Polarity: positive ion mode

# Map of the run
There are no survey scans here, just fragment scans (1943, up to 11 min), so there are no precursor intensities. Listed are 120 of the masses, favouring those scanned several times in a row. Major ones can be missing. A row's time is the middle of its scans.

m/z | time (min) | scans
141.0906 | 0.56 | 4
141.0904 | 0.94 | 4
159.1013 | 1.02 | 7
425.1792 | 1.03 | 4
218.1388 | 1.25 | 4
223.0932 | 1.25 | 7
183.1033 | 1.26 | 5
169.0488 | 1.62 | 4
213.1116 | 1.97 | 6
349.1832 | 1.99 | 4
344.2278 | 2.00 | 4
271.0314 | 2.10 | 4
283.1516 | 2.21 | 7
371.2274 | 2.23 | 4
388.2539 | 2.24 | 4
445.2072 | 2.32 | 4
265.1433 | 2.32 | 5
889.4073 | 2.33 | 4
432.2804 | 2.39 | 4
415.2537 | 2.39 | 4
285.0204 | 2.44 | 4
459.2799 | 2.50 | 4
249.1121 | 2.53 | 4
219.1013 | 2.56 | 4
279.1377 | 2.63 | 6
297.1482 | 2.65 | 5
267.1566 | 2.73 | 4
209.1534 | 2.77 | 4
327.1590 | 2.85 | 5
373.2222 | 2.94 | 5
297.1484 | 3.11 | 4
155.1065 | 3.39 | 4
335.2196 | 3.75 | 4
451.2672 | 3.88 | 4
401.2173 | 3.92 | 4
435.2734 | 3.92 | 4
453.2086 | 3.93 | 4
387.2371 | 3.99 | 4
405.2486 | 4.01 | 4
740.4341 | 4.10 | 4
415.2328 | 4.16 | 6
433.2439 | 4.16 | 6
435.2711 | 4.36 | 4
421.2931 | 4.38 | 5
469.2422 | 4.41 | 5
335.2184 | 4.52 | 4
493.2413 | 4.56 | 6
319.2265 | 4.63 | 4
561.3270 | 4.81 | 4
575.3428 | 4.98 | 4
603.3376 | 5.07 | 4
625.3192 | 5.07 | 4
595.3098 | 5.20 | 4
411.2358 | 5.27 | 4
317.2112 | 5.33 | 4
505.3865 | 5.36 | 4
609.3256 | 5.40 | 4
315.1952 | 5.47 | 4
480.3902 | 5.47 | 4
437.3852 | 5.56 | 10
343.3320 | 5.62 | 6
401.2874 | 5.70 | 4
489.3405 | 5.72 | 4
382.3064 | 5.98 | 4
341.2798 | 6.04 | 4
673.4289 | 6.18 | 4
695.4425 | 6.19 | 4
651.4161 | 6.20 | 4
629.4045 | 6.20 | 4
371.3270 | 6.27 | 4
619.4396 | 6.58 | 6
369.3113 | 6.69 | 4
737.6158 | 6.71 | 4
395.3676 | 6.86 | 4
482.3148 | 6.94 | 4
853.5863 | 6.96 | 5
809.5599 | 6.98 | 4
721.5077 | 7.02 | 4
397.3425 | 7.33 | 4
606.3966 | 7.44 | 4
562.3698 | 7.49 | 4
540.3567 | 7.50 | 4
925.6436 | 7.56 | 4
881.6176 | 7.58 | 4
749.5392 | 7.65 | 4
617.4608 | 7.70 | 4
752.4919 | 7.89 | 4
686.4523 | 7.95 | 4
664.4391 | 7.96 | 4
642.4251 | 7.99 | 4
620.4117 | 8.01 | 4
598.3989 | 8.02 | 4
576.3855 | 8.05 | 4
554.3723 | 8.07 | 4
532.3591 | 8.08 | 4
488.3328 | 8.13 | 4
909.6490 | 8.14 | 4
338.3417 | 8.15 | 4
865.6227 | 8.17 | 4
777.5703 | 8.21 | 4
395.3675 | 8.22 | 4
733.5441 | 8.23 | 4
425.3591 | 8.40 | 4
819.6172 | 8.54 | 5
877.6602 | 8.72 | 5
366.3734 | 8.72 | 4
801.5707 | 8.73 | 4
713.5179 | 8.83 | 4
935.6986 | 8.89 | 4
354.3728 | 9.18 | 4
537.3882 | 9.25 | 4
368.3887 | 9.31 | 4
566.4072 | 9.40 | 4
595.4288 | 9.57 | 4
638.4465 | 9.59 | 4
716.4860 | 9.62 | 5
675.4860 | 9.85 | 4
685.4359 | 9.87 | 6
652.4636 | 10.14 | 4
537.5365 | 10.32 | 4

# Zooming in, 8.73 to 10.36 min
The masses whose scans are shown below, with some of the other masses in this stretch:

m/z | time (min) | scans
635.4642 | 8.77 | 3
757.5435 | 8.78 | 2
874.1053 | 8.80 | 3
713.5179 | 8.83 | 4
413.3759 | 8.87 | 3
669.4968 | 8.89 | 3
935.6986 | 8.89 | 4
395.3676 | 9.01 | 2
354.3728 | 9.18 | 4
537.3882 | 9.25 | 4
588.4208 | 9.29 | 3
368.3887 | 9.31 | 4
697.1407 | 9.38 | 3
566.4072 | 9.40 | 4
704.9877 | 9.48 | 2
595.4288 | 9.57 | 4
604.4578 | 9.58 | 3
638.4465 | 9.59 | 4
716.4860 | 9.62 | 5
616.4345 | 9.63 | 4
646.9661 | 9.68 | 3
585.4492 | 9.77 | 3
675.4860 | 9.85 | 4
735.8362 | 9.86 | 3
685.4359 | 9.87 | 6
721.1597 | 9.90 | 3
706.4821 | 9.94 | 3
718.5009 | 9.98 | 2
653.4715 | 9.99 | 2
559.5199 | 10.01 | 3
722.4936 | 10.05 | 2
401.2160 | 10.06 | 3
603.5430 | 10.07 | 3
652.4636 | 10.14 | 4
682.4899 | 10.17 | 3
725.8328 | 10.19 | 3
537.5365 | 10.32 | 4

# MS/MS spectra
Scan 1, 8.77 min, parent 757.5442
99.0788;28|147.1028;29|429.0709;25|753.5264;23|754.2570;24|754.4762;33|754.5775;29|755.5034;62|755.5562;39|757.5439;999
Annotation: Best ion formula, uncertain: C40H78NaO11+. Another ion of the same compound would help confirm this.

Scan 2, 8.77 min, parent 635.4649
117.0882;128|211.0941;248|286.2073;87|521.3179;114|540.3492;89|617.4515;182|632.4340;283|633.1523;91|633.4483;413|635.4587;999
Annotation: Unassigned.

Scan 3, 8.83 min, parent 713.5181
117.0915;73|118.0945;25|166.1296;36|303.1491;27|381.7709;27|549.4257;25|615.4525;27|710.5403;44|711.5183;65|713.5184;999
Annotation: Low-mass fragments fit 117.0915 C6H13O2+.

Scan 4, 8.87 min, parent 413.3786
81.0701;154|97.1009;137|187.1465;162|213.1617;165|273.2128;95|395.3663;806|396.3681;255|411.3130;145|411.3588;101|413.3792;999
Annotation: Best ion formula, uncertain: C29H49O+.

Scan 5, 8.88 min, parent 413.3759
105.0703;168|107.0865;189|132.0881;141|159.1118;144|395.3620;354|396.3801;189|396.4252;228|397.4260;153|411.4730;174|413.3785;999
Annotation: Ion formula C29H49O+; adduct and structure open. A better scan would help confirm this.

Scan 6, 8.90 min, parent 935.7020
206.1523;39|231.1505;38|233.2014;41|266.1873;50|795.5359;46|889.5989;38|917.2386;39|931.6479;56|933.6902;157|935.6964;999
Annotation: No confident match or formula.

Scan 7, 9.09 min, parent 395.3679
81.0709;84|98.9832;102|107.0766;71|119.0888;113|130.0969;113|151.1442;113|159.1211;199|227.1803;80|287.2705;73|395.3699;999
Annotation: Low-mass fragments fit 130.0969 C5H12N3O+.

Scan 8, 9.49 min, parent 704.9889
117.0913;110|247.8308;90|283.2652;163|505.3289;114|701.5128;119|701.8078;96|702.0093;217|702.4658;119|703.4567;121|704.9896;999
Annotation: Low-mass fragments fit 117.0913 C6H13O2+.

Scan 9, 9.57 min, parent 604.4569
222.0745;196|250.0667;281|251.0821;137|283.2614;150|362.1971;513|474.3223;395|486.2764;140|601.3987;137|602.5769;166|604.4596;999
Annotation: Best ion formula, uncertain: C36H62NO6+.

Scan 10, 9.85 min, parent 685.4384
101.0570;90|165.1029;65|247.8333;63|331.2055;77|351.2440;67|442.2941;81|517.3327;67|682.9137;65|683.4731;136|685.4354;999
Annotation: Best ion formula, uncertain: C42H63NaO4P+. Another ion of the same compound would help confirm this.

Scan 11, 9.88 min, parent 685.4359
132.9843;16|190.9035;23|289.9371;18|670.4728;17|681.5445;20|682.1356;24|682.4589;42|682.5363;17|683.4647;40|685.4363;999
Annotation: Best ion formula, uncertain: C42H63NaO4P+. Another ion of the same compound would help confirm this.

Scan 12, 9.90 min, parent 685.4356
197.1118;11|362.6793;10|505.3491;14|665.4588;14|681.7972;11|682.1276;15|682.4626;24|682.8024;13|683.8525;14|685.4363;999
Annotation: Best ion formula, uncertain: C42H63NaO4P+. Another ion of the same compound would help confirm this.

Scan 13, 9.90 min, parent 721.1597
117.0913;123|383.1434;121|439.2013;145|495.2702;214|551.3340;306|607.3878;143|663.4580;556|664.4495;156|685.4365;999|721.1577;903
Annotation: Low-mass fragments fit 117.0913 C6H13O2+.

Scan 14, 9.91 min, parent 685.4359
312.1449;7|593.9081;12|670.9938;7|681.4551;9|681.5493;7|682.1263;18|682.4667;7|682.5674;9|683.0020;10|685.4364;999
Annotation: Best ion formula, uncertain: C42H63NaO4P+. Another ion of the same compound would help confirm this.

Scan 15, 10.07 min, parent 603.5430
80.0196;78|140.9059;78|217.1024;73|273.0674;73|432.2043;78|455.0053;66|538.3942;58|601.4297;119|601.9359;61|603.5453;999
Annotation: Best ion formula, uncertain: C36H72N2NaO3+. Another ion of the same compound would help confirm this.

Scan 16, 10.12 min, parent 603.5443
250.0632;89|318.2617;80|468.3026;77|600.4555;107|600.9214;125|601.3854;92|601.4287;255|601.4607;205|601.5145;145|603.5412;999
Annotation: Best ion formula, uncertain: C36H72N2NaO3+. Another ion of the same compound would help confirm this.

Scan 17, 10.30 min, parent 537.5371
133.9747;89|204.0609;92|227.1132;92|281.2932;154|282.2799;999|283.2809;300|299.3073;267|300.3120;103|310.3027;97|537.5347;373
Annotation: Ion C34H69N2O2+, likely [M+H]+ of C34H68N2O2; structure open. A better scan would help confirm this.
Peak assignments:
m/z 537.5347 precursor
m/z 282.2799 C18H36NO+
Chance of each structure for C34H68N2O2 [M+H]+:
N-[2-(hexadecanoylamino)ethyl]hexadecanamide, CCCCCCCCCCCCCCCC(=O)NCCNC(=O)CCCCCCCCCCCCCCC (0.31)
2-hexyl-N-[2-(2-hexyldecanoylamino)ethyl]decanamide, CCCCCCCCC(CCCCCC)C(=O)NCCNC(=O)C(CCCCCC)CCCCCCCC (0.04)
something else (0.65)

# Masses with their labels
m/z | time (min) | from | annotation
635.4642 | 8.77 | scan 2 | unlabelled
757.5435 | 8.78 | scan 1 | tentatively C40H78NaO11+
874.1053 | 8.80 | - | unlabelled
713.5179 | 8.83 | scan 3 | unlabelled
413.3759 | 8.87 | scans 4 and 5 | tentatively C29H49O+
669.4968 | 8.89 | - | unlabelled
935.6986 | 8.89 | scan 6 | unlabelled
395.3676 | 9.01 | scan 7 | unlabelled
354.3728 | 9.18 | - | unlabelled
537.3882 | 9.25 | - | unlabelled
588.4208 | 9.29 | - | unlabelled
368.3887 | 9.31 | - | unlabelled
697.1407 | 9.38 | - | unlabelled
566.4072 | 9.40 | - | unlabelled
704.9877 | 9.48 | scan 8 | unlabelled
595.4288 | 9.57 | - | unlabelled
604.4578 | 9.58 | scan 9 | tentatively C36H62NO6+
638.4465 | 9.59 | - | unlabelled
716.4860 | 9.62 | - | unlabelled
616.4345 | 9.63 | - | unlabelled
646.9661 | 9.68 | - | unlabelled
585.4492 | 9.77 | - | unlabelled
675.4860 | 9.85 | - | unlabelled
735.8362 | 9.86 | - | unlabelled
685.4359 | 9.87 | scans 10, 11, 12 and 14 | tentatively C42H63NaO4P+
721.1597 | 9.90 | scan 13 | unlabelled
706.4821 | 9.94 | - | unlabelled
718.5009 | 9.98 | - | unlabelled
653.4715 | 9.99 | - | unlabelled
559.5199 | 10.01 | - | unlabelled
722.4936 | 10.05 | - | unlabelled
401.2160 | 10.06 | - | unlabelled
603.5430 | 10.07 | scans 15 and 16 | tentatively C36H72N2NaO3+
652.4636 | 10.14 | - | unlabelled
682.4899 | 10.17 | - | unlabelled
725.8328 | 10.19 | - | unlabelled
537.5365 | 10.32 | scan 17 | probably C34H68N2O2 [M+H]+